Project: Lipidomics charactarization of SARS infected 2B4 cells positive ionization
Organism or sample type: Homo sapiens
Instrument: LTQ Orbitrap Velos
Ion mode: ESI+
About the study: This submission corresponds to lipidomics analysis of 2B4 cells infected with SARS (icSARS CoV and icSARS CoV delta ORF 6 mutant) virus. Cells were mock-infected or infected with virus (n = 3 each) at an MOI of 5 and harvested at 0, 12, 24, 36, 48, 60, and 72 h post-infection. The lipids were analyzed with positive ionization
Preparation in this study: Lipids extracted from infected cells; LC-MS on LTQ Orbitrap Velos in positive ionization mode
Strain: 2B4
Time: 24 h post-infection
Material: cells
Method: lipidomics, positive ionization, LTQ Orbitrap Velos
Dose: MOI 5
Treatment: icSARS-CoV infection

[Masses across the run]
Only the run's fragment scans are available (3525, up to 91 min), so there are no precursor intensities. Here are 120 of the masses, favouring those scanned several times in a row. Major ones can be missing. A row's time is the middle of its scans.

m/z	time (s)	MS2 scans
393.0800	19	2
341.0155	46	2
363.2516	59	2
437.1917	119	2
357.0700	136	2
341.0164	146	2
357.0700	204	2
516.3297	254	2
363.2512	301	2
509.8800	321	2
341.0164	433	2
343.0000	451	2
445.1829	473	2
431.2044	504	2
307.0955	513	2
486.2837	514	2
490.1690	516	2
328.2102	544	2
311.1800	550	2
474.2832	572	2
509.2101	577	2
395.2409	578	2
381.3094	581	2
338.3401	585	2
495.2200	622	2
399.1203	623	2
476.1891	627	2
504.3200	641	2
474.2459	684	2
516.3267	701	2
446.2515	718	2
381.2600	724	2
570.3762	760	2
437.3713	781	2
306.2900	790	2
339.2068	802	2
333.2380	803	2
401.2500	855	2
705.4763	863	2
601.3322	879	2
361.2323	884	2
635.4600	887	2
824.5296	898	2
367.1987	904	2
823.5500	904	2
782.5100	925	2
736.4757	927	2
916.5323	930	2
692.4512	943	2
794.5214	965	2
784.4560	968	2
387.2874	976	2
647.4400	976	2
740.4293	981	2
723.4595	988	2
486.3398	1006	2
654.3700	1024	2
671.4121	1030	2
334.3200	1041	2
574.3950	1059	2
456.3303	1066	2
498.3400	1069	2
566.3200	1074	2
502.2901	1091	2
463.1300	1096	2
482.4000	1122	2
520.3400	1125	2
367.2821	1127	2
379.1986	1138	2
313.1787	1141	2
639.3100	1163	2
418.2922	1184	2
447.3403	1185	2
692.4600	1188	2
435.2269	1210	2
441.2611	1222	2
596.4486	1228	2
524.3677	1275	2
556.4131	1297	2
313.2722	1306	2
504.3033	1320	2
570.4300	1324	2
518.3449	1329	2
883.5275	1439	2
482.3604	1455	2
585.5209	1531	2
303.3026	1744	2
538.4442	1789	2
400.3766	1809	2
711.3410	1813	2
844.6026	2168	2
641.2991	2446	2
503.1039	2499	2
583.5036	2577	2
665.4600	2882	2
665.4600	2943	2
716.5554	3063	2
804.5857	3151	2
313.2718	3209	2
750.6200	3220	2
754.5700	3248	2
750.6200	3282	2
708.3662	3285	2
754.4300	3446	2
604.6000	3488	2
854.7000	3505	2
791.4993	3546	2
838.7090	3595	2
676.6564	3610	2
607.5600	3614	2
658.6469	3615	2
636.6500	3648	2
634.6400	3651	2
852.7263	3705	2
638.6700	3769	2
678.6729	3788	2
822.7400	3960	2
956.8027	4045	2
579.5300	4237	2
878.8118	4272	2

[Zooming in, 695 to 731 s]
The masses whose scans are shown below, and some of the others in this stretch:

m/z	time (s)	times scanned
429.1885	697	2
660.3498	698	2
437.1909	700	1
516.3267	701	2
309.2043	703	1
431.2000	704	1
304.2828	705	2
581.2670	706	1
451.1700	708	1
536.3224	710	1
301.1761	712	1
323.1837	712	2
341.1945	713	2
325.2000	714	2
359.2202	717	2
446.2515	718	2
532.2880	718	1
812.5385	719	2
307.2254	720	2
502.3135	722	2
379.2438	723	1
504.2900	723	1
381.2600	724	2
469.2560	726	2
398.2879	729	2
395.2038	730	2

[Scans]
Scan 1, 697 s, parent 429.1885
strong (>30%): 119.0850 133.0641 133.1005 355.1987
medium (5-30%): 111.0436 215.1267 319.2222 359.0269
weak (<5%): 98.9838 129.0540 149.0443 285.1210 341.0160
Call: Ion formula probably C24H29O7+.
Assigned peaks:
  m/z 215.1267 C11H19O4+
  m/z 133.1005 C10H13+
  m/z 133.0641 C9H9O+
  m/z 129.0540 C6H9O3+
  m/z 119.0850 C9H11+
  m/z 111.0436 C6H7O2+

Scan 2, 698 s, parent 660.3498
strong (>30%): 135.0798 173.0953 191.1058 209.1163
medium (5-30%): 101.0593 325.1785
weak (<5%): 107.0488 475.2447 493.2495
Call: Likely CC(C)(c1ccc(OCC(O)CO)cc1)c1ccc(OCC(O)COc2ccc(C(C)(C)c3ccc(OCC4CO4)cc3)cc2)cc1 (C39H46O8, [M+NH4]+). Class: Benzene and substituted derivatives.
Chance of each structure for C39H46O8 [M+NH4]+:
  CC(C)(c1ccc(OCC(O)CO)cc1)c1ccc(OCC(O)COc2ccc(C(C)(C)c3ccc(OCC4CO4)cc3)cc2)cc1 76%
  other 24%
Assigned peaks:
  m/z 325.1785 C21H25O3+
  m/z 209.1163 C12H17O3+
  m/z 191.1058 C12H15O2+
  m/z 173.0953 C12H13O+
  m/z 135.0798 C9H11O+
  m/z 107.0488 C7H7O+
  m/z 101.0593 C5H9O2+

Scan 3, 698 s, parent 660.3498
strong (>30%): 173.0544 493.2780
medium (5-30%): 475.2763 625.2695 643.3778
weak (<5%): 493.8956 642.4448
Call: Likely CC(C)(c1ccc(OCC(O)CO)cc1)c1ccc(OCC(O)COc2ccc(C(C)(C)c3ccc(OCC4CO4)cc3)cc2)cc1 (C39H46O8, [M+NH4]+). Class: Benzene and substituted derivatives. This scan alone may not settle the call.
Chance of each structure for C39H46O8 [M+NH4]+:
  CC(C)(c1ccc(OCC(O)CO)cc1)c1ccc(OCC(O)COc2ccc(C(C)(C)c3ccc(OCC4CO4)cc3)cc2)cc1 72%
  other 28%
Assigned peaks:
  m/z 493.2780 C27H41O8+

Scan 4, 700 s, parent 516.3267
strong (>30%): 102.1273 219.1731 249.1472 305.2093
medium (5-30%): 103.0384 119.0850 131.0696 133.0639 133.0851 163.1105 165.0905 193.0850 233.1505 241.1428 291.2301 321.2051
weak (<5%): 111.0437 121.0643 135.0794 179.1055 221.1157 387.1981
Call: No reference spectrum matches. Tentative formulas, best first: C28H47NNaO6+ 0.15. Low-mass fragments fit 165.0905 C10H13O2+, 133.0851 C6H13O3+, 131.0696 C6H11O3+, 119.0850 C9H11+, 103.0384 C4H7O3+, 102.1273 C6H16N+.

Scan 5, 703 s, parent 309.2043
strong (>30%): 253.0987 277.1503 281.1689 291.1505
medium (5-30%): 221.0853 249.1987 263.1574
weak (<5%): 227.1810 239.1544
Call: Composition C18H29O4+; not identified further. This scan alone may not settle the call. Some main peaks are unassigned, so the spectrum may be mixed.

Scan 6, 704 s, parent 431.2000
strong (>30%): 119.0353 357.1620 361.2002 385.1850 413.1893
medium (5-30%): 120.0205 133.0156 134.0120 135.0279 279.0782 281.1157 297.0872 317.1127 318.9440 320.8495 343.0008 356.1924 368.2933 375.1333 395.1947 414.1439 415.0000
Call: Ion formula probably C22H32NaO7+. This scan alone may not settle the call. Some main peaks are unassigned, so the spectrum may be mixed.

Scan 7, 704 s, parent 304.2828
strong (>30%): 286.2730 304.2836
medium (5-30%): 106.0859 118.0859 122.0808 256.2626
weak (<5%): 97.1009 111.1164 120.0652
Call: [M+H]+ of C17H37NO3; a weak lead is N,N-bis(2-hydroxyethyl)tridecan-1-amine oxide, CCCCCCCCCCCCC[N+]([O-])(CCO)CCO or something close to it.
Assigned peaks:
  m/z 304.2836 C17H38NO3+ precursor
  m/z 286.2730 C17H36NO2+
  m/z 256.2626 C16H34NO+
  m/z 122.0808 C4H12NO3+
  m/z 120.0652 C4H10NO3+
  m/z 118.0859 C5H12NO2+
  m/z 111.1164 C8H15+
  m/z 106.0859 C4H12NO2+
  m/z 97.1009 C7H13+

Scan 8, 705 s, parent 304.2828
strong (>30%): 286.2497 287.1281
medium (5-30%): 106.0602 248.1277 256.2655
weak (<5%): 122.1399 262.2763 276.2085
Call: Composition C17H38NO3+; not identified further. This scan alone may not settle the call.

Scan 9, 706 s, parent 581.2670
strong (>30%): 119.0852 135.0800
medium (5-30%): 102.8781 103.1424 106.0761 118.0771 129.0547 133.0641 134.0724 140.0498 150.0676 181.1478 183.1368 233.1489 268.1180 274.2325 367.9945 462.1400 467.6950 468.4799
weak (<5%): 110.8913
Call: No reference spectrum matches. Formula: undetermined. Low-mass fragments fit 135.0800 C9H11O+, 129.0547 C6H9O3+, 119.0852 C9H11+.

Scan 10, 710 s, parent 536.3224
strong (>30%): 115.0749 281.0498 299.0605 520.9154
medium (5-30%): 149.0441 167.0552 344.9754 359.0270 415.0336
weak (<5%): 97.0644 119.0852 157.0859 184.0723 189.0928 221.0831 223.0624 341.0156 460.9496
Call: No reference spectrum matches. Formula: undetermined. Low-mass fragments fit 149.0441 C5H9O5+, 115.0749 C6H11O2+.

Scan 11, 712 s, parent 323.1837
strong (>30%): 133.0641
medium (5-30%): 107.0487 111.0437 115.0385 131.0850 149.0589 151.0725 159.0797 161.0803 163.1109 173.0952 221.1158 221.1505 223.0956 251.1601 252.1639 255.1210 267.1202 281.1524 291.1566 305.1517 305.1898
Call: Ion formula probably C18H27O5+.
Assigned peaks:
  m/z 255.1210 C13H19O5+
  m/z 223.0956 C12H15O4+
  m/z 221.1158 C13H17O3+
  m/z 173.0952 C12H13O+
  m/z 163.1109 C11H15O+
  m/z 161.0803 C7H13O4+
  m/z 159.0797 C11H11O+
  m/z 149.0589 C9H9O2+
  m/z 133.0641 C9H9O+
  m/z 131.0850 C10H11+
  m/z 115.0385 C5H7O3+
  m/z 111.0437 C6H7O2+
  m/z 107.0487 C7H7O+

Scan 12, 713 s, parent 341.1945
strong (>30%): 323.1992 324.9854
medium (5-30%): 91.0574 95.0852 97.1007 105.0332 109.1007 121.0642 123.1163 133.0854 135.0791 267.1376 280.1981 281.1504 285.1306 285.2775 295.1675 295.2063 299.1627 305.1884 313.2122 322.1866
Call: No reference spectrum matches. Formula: undetermined. Low-mass fragments fit 133.0854 C6H13O3+, 123.1163 C9H15+, 121.0642 C8H9O+, 109.1007 C8H13+, 97.1007 C7H13+, 95.0852 C7H11+.

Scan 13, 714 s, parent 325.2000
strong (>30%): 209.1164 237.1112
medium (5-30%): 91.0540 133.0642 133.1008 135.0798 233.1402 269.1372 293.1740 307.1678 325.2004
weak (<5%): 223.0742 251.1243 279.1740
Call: Ion formula probably C18H29O5+. This scan alone may not settle the call.
Assigned peaks:
  m/z 325.2004 C18H29O5+ precursor
  m/z 293.1740 C17H25O4+
  m/z 269.1372 C14H21O5+
  m/z 237.1112 C13H17O4+
  m/z 209.1164 C12H17O3+
  m/z 135.0798 C9H11O+
  m/z 133.1008 C10H13+
  m/z 133.0642 C9H9O+
  m/z 91.0540 C7H7+

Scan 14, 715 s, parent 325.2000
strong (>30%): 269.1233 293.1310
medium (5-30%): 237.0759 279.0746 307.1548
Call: Ion formula probably C18H29O5+. This scan alone may not settle the call. Some main peaks are unassigned, so the spectrum may be mixed.

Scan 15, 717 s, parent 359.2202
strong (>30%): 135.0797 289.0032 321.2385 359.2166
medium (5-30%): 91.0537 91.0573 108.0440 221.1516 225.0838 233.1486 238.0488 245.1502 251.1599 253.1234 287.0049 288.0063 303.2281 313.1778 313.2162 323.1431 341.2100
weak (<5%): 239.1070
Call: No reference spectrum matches. Formula: undetermined. Precursor loses H2O to 341.2100, CH2O2 to 313.2162, C2H6O to 313.1778. Low-mass fragments fit 135.0797 C9H11O+, 108.0440 C6H6NO+, 91.0537 C7H7+.

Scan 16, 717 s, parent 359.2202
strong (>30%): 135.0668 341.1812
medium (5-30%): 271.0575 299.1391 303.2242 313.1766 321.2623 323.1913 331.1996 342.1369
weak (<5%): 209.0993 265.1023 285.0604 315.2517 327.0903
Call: Composition C22H31O4+; not identified further. This scan alone may not settle the call. Some main peaks are unassigned, so the spectrum may be mixed.

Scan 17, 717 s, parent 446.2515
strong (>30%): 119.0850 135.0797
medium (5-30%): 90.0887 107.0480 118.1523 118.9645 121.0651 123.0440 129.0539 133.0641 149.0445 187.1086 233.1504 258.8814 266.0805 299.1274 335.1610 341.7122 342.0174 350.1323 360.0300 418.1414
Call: Ion formula probably C25H36NO6+.
Assigned peaks:
  m/z 299.1274 C18H19O4+
  m/z 149.0445 C5H9O5+
  m/z 135.0797 C9H11O+
  m/z 133.0641 C9H9O+
  m/z 129.0539 C6H9O3+
  m/z 123.0440 C7H7O2+
  m/z 121.0651 C8H9O+
  m/z 119.0850 C9H11+
  m/z 107.0480 C7H7O+

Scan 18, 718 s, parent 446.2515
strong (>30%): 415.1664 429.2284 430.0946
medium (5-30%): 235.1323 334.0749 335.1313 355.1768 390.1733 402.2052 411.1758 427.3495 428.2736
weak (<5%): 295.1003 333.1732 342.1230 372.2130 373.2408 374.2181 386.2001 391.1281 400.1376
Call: Ion formula probably C25H36NO6+. This scan alone may not settle the call. Some main peaks are unassigned, so the spectrum may be mixed.

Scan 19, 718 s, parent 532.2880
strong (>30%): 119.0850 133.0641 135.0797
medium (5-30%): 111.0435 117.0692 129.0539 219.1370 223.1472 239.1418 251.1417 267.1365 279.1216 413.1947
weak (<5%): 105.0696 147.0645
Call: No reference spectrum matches. Tentative formulas, best first: C29H42NO8+ 0.87. Assuming C29H42NO8+: fragment formulas: 413.1947 C24H29O6+, 279.1216 C15H19O5+, 267.1365 C18H19O2+, 251.1417 C18H19O+, 239.1418 C17H19O+, 223.1472 C17H19+, 219.1370 C14H19O2+, 147.0645 C6H11O4+, 135.0797 C9H11O+, 133.0641 C9H9O+, 129.0539 C6H9O3+, 119.0850 C9H11+, 117.0692 C9H9+, 111.0435 C6H7O2+.

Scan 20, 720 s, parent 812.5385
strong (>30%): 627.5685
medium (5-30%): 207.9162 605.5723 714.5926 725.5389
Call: Ion formula probably C44H79NO10P+.
Assigned peaks:
  m/z 627.5685 C42H75O3+

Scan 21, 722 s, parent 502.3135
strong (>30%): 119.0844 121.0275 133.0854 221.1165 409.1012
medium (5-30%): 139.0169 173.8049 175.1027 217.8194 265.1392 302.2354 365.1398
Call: Ion formula probably C29H44NO6+.
Assigned peaks:
  m/z 221.1165 C13H17O3+
  m/z 121.0275 C7H5O2+
  m/z 119.0844 C9H11+

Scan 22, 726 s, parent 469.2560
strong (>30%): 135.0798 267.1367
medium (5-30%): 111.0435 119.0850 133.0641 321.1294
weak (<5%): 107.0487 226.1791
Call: Ion formula probably C28H37O6+. This scan alone may not settle the call.
Assigned peaks:
  m/z 267.1367 C18H19O2+
  m/z 135.0798 C9H11O+
  m/z 133.0641 C9H9O+
  m/z 119.0850 C9H11+
  m/z 111.0435 C6H7O2+
  m/z 107.0487 C7H7O+

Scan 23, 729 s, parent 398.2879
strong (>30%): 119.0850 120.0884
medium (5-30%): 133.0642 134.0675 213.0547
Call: Ion formula probably C22H40NO5+. This scan alone may not settle the call.
Assigned peaks:
  m/z 133.0642 C9H9O+
  m/z 119.0850 C9H11+

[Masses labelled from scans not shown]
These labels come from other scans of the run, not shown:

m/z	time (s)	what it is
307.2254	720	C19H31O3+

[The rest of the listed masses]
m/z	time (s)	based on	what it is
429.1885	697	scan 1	tentatively C24H29O7+
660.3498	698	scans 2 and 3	likely CC(C)(c1ccc(OCC(O)CO)cc1)c1ccc(OCC(O)COc2ccc(C(C)(C)c3ccc(OCC4CO4)cc3)cc2)cc1, C39H46O8 [M+NH4]+, usually a lab contaminant
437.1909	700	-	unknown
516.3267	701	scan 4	unknown
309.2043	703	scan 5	probably C18H29O4+ (the spectrum may be mixed)
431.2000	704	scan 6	tentatively C22H32NaO7+ (the spectrum may be mixed)
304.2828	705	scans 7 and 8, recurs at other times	tentatively N,N-bis(2-hydroxyethyl)tridecan-1-amine oxide or an isomer, C17H37NO3 [M+H]+, usually a lab contaminant (perhaps background, or a peak's tail)
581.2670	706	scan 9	unknown
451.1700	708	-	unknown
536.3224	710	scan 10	unknown
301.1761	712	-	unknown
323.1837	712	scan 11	tentatively C18H27O5+
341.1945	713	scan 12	unknown
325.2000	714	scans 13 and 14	tentatively C18H29O5+
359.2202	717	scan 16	probably C22H31O4+ (the spectrum may be mixed)
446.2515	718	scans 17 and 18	tentatively C25H36NO6+
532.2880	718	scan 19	unknown
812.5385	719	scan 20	tentatively C44H79NO10P+
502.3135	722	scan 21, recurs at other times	tentatively C29H44NO6+ (perhaps background, or a peak's tail)
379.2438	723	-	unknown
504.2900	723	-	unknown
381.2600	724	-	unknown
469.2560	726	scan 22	tentatively C28H37O6+
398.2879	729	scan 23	tentatively C22H40NO5+
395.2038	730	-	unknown